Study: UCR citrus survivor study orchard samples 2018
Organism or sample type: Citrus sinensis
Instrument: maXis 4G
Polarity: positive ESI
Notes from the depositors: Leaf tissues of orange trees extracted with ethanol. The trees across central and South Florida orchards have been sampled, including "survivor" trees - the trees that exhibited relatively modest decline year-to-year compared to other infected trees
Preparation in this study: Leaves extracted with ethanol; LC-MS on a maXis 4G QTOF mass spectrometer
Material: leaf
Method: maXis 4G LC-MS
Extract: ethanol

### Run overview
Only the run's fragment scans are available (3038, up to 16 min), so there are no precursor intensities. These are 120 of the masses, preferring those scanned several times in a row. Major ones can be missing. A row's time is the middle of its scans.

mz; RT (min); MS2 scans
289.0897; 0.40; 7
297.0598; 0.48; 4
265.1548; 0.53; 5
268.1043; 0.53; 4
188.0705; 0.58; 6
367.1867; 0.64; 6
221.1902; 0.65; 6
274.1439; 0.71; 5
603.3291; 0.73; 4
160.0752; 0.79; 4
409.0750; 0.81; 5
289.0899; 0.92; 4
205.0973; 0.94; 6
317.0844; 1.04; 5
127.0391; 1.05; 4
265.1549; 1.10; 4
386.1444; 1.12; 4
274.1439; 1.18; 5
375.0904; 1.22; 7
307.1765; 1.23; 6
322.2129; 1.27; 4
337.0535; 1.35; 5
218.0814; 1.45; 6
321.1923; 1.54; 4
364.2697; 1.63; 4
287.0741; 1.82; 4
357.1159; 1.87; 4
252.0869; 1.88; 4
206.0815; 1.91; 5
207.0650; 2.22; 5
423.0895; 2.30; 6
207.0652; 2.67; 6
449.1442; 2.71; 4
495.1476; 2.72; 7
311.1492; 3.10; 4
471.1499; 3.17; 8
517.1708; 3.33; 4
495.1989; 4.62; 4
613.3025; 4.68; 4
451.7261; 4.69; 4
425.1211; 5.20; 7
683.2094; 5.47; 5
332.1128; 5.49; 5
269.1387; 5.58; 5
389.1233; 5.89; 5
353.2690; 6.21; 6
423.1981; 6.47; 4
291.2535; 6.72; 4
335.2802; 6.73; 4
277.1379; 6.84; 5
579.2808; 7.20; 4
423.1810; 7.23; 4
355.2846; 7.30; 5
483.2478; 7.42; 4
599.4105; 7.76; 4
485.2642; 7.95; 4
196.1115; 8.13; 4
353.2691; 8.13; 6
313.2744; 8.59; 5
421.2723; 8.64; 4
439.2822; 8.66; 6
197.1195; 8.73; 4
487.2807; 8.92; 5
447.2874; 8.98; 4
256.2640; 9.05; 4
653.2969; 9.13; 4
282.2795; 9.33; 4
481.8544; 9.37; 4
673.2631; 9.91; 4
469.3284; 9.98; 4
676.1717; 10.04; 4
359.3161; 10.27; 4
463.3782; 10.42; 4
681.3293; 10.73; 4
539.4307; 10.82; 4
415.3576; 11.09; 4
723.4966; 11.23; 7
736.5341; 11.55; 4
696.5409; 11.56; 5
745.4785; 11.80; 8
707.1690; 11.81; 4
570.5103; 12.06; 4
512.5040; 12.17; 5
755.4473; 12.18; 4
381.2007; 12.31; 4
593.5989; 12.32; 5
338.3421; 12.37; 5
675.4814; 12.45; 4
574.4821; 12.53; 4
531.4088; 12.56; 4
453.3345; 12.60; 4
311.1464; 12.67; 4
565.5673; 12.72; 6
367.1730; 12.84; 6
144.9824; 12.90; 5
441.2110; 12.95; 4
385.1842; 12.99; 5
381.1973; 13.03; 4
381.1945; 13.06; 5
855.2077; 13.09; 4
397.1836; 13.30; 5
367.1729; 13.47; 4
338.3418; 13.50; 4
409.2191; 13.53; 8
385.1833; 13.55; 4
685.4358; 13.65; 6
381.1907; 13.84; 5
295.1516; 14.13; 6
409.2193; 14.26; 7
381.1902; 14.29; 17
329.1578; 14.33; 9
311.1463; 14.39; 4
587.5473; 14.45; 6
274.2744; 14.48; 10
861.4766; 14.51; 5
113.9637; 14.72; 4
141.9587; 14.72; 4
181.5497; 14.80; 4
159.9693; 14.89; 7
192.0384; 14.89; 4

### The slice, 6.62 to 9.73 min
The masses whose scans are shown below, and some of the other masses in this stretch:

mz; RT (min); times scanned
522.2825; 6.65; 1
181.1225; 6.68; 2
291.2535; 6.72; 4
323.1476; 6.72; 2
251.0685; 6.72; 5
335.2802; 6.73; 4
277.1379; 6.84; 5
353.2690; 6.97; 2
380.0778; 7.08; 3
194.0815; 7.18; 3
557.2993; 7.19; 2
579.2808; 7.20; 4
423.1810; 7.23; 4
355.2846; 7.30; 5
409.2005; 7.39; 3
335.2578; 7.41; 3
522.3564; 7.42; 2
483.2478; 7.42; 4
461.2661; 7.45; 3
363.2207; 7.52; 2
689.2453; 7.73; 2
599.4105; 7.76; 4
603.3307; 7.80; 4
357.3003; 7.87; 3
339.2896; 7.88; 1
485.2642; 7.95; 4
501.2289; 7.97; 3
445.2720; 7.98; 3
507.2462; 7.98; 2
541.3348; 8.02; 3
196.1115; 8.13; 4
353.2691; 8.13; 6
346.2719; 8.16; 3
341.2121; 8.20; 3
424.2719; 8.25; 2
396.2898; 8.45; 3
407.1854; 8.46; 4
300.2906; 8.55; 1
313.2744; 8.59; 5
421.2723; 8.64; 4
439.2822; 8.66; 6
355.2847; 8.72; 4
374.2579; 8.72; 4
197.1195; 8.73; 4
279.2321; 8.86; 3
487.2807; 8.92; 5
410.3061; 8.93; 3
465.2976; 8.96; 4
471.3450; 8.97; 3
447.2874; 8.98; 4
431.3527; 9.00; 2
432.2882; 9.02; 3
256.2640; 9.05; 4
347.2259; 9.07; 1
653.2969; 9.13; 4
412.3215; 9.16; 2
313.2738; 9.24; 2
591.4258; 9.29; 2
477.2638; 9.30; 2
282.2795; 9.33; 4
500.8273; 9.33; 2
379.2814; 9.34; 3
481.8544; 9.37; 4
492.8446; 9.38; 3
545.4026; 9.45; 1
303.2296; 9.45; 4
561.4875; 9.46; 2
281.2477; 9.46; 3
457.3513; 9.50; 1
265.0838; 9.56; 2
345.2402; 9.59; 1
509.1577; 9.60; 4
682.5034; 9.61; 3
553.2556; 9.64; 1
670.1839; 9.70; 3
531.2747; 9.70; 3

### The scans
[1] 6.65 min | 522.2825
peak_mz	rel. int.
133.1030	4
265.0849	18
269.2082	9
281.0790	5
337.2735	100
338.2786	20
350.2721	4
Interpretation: Composition C24H45NO9P+; not identified further. Likely class: Glycerophospholipids.

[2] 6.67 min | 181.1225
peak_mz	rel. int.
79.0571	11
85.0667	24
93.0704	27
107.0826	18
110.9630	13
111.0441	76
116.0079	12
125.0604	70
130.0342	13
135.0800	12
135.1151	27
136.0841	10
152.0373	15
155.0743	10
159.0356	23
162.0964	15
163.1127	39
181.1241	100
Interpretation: Neutral losses: H2O to 163.1127, C2H6O to 135.0800, C4H8 to 125.0604. Small ions: 111.0441 C6H7O2+, 93.0704 C7H9+.

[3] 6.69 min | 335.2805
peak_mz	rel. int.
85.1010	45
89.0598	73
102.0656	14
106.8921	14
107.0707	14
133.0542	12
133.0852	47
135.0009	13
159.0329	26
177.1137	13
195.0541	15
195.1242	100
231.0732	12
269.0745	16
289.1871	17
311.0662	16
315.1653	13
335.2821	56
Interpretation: Small ions: 107.0707 C4H11O3+, 102.0656 C3H8N3O+, 89.0598 C4H9O2+, 85.1010 C6H13+. Possible markers: 89.0598 (polyethylene glycol unit).

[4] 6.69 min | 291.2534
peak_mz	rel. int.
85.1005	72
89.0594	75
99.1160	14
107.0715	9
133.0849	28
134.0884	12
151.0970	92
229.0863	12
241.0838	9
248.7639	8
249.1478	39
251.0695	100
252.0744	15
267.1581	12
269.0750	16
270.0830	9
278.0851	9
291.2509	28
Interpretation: C16H35O4+; most likely C16H34O4 as [M+H]+. No structure assigned. Likely class: Organooxygen compounds.
Possible structures for C16H34O4 [M+H]+ (probability): 2-[2-(2-decoxyethoxy)ethoxy]ethanol, CCCCCCCCCCOCCOCCOCCO (15%); other (85%)

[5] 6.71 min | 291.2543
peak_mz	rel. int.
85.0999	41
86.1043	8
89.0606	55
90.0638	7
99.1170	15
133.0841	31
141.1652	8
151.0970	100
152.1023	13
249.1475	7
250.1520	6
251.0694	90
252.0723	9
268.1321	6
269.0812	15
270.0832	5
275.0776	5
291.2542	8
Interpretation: Composition C16H35O4+; not identified further. A better scan would help confirm this.

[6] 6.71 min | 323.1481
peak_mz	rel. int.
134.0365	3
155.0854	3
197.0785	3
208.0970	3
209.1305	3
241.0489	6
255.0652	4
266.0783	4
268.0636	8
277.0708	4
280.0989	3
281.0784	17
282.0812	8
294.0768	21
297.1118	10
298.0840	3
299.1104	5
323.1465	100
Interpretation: Small ions: 155.0854 C12H11+.

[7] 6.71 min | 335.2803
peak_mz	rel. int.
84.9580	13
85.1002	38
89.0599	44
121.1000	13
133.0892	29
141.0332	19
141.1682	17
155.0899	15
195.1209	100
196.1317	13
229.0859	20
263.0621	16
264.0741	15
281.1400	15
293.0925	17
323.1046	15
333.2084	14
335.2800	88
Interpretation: Best ion formula, uncertain: C18H39O5+. A better scan would help confirm this.

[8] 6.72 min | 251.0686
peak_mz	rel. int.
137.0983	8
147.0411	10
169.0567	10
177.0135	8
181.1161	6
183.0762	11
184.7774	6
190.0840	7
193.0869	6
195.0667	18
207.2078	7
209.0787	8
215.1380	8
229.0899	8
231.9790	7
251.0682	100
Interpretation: Best ion formula, uncertain: C9H16O6P+. May be an in-source fragment.

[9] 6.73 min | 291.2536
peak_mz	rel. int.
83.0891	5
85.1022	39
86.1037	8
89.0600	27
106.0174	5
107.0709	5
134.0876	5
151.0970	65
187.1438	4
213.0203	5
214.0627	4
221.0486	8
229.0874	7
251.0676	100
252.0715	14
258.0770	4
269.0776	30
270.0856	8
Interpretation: Composition C16H35O4+; not identified further. A better scan would help confirm this. Some main peaks are unassigned, so the spectrum may be mixed.

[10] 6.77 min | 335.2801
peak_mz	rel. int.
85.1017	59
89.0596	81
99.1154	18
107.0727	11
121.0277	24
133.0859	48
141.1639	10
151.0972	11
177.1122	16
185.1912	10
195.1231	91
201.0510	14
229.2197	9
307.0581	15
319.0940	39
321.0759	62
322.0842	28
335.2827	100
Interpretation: Small ions: 141.1639 C10H21+, 133.0859 C6H13O3+, 89.0596 C4H9O2+, 85.1017 C6H13+. Possible markers: 133.0859 (polyethylene glycol unit), 89.0596 (polyethylene glycol unit).

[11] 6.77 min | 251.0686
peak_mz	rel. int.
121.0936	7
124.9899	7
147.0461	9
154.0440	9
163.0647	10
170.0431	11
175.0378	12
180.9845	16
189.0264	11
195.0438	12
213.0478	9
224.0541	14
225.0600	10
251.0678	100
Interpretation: Best ion formula, uncertain: C14H12NaO3+. This ion alone may not settle the call.

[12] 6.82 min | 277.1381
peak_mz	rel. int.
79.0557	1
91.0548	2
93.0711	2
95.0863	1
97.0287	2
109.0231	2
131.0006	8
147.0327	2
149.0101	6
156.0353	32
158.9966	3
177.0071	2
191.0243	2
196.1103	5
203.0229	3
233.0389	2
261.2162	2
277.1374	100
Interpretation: Small ions: 97.0287 C5H5O2+, 91.0548 C7H7+.

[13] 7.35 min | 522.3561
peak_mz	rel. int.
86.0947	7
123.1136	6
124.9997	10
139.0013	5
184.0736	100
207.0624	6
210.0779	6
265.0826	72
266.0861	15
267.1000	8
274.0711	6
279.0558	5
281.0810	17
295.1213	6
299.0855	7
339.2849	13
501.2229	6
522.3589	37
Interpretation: Composition C26H53NO7P+; not identified further. Likely class: Glycerophospholipids.

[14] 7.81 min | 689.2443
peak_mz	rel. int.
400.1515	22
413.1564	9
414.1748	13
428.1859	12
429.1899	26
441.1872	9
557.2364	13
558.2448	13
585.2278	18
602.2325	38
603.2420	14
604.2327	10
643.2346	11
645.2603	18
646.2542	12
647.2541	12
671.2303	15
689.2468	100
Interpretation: Formula C34H39F2N2O9P ([M+H]+), rings plus double bonds: 16. No structure assigned.

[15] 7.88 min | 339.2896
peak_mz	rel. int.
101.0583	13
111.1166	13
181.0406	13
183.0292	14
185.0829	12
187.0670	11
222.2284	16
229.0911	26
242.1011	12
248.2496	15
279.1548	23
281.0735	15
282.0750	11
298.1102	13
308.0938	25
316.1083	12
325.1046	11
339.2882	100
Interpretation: Composition C21H39O3+; not identified further. This ion alone may not settle the call. Some main peaks are unassigned, so the spectrum may be mixed.

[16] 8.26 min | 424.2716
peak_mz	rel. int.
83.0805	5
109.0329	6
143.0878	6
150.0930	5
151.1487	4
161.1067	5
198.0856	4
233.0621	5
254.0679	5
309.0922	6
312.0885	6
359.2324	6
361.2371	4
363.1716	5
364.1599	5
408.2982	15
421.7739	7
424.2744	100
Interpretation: Small ions: 161.1067 C10H13N2+, 151.1487 C11H19+.

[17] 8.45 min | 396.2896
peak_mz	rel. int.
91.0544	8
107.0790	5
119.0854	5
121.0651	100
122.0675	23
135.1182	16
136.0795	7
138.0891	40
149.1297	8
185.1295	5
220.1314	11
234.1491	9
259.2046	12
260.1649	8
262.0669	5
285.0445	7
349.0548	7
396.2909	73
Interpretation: Composition C26H38NO2+; not identified further.

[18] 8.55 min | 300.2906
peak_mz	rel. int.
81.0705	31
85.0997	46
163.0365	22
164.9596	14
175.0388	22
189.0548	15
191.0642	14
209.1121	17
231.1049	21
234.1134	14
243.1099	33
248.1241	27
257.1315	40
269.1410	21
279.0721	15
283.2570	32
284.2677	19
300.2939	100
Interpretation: Small ions: 81.0705 C6H9+.

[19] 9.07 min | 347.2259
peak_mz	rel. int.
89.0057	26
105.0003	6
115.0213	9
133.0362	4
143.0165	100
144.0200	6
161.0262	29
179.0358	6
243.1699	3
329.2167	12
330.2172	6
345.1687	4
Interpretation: [M+H]+ of C18H34O4S; a weak lead is 3-(3-dodecoxy-3-oxopropyl)sulfanylpropanoic acid, CCCCCCCCCCCCOC(=O)CCSCCC(=O)O or something close to it.

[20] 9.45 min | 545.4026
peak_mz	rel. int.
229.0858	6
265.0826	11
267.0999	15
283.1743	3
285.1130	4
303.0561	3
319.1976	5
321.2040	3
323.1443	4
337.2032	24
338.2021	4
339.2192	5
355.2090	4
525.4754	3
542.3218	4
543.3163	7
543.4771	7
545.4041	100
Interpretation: Best ion formula, uncertain: C28H58NaO8+. This ion alone may not settle the call.

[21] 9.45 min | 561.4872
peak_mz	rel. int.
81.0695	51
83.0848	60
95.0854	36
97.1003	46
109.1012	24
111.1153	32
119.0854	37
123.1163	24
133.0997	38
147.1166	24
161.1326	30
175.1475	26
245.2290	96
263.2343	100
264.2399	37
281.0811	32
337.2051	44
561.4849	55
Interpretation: Composition C36H65O4+; not identified further.

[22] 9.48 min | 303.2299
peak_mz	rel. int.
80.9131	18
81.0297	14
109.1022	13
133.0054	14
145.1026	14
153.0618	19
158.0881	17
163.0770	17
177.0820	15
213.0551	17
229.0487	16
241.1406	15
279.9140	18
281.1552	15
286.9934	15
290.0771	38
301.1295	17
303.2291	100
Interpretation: Composition C18H32NaO2+; not identified further. This ion alone may not settle the call. Some main peaks are unassigned, so the spectrum may be mixed.

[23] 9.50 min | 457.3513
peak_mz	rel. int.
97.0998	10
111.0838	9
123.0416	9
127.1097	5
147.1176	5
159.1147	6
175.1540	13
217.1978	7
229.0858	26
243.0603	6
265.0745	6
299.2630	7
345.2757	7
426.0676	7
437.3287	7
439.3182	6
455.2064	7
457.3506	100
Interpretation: Best ion formula, uncertain: C24H50NaO6+. This ion alone may not settle the call.

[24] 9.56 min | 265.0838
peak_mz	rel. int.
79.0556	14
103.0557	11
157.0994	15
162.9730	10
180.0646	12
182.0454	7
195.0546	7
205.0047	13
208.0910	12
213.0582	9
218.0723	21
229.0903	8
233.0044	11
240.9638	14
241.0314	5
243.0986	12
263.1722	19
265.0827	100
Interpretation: Composition C15H14NaO3+; not identified further. This ion alone may not settle the call.

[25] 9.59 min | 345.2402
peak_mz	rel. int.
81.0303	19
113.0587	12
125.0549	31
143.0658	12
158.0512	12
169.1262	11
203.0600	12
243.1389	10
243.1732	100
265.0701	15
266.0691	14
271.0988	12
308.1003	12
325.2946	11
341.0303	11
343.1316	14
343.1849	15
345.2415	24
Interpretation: Best ion formula, uncertain: C20H34NaO3+. Some main peaks are unassigned, so the spectrum may be mixed.

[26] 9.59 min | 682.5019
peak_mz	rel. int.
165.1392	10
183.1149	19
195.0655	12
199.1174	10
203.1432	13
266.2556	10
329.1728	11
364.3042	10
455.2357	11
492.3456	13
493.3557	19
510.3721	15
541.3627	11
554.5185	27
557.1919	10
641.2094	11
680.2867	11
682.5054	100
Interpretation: Best ion formula, uncertain: C42H68NO6+. A better scan would help confirm this.

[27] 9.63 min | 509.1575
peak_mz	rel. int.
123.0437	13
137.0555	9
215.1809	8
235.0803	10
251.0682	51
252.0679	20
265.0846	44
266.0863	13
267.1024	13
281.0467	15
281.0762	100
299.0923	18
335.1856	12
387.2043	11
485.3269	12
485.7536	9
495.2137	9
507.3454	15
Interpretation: Best ion formula, uncertain: C29H26NaO7+. A better scan would help confirm this.

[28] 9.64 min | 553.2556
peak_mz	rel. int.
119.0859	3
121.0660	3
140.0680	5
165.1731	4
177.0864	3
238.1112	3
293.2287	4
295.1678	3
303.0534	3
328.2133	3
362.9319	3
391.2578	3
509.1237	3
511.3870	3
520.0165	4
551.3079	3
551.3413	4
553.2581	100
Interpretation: Best ion formula, uncertain: C29H34F4N4NaO+. This ion alone may not settle the call.

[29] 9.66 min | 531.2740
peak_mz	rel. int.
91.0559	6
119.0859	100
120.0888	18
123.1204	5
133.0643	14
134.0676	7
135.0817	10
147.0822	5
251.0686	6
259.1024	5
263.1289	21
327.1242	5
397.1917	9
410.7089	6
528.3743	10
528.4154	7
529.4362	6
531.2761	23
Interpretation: Best ion formula, uncertain: C29H35F4N4O+. A better scan would help confirm this.

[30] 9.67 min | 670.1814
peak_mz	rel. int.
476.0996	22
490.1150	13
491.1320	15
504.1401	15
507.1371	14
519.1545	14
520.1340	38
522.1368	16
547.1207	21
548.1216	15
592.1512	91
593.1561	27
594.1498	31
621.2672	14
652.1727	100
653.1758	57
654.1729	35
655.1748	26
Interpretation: Best formula C37H22F3N7O3 as [M+H]+; not identified further.

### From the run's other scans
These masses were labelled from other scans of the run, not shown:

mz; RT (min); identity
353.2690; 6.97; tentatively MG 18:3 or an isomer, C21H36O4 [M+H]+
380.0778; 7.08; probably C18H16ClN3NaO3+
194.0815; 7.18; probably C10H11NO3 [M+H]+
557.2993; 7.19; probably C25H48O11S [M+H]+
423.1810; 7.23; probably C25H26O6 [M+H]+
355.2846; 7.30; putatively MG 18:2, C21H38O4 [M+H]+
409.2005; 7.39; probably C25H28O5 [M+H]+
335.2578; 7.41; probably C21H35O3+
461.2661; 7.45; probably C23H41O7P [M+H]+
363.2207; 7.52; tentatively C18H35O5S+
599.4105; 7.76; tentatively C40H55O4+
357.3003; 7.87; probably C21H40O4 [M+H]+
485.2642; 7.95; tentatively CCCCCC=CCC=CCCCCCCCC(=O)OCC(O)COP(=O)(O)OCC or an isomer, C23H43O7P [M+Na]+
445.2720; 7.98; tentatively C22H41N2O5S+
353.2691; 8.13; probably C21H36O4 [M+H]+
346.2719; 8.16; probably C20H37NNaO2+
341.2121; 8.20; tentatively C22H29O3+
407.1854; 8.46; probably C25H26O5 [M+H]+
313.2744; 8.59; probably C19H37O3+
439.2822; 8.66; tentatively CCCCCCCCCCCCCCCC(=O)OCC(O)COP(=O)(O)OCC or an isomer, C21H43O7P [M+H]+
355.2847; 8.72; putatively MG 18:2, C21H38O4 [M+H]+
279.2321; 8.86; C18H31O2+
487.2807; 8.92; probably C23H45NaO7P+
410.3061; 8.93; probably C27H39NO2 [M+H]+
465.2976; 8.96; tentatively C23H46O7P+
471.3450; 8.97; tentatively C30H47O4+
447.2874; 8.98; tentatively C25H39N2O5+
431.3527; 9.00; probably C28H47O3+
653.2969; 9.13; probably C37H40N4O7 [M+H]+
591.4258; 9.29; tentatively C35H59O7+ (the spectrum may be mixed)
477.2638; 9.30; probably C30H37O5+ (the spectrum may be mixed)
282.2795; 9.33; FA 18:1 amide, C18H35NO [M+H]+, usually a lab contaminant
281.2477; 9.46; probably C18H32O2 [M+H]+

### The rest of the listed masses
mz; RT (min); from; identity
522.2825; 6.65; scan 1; C24H45NO9P+
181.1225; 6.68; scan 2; unknown
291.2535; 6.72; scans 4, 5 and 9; probably C16H34O4 [M+H]+
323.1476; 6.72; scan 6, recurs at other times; unknown (perhaps background, or a peak's tail)
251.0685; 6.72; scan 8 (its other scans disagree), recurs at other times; tentatively C9H16O6P+ (perhaps background, or a peak's tail)
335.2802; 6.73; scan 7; tentatively C18H39O5+
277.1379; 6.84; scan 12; unknown
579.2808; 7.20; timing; probably [M+Na]+ of the molecule that gives 557.2993 (C25H48O11S)
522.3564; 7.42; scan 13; C26H53NO7P+
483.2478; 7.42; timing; probably [M+Na]+ of the molecule that gives 461.2661 (C23H41O7P)
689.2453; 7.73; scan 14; probably C34H39F2N2O9P [M+H]+
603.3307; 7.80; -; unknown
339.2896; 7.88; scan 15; probably C21H39O3+ (the spectrum may be mixed)
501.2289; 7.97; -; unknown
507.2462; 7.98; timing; probably [M+2Na-H]+ of the molecule that gives 485.2642 (tentatively CCCCCC=CCC=CCCCCCCCC(=O)OCC(O)COP(=O)(O)OCC or an isomer)
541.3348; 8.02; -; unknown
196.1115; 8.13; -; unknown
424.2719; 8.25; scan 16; unknown
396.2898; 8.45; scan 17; C26H38NO2+
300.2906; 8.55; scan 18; unknown
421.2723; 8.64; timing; probably [M+H-H2O]+ of the molecule that gives 439.2822 (tentatively CCCCCCCCCCCCCCCC(=O)OCC(O)COP(=O)(O)OCC or an isomer)
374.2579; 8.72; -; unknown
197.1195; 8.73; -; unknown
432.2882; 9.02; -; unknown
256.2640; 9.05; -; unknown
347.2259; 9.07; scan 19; tentatively 3-(3-dodecoxy-3-oxopropyl)sulfanylpropanoic acid or an isomer, C18H34O4S [M+H]+, usually a lab contaminant
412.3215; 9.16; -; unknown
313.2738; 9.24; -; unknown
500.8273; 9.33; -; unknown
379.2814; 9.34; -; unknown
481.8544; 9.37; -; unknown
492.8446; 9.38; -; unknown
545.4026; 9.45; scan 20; tentatively C28H58NaO8+
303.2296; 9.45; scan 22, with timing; probably [M+Na]+ of the molecule that gives 281.2477 (C18H32O2)
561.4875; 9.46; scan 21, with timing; probably [2M+H]+ of the molecule that gives 281.2477 (C18H32O2)
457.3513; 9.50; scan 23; tentatively C24H50NaO6+
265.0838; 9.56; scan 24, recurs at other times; probably C15H14NaO3+ (perhaps background, or a peak's tail)
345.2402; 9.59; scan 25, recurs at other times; tentatively C20H34NaO3+ (the spectrum may be mixed) (perhaps background, or a peak's tail)
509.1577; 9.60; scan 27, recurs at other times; tentatively C29H26NaO7+ (perhaps background, or a peak's tail)
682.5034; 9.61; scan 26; tentatively C42H68NO6+
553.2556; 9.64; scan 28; tentatively C29H34F4N4NaO+
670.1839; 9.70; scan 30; probably C37H22F3N7O3 [M+H]+
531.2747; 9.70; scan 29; tentatively C29H35F4N4O+

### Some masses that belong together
- At 7.19 min, 2 masses probably come from one molecule, C25H48O11S: 557.2993 [M+H]+ and 579.2808 [M+Na]+.
- At 7.45 min, 2 masses probably come from one molecule, C23H41O7P: 461.2661 [M+H]+ and 483.2478 [M+Na]+.
- At 7.95 min, 2 masses probably come from one molecule, tentatively CCCCCC=CCC=CCCCCCCCC(=O)OCC(O)COP(=O)(O)OCC or an isomer (C23H43O7P): 485.2642 [M+Na]+ and 507.2462 [M+2Na-H]+.
- At 8.66 min, 2 masses probably come from one molecule, tentatively CCCCCCCCCCCCCCCC(=O)OCC(O)COP(=O)(O)OCC or an isomer (C21H43O7P): 439.2822 [M+H]+ and 421.2723 [M+H-H2O]+.
- At 9.46 min, 3 masses probably come from one molecule, C18H32O2: 281.2477 [M+H]+, 303.2296 [M+Na]+ and 561.4875 [2M+H]+.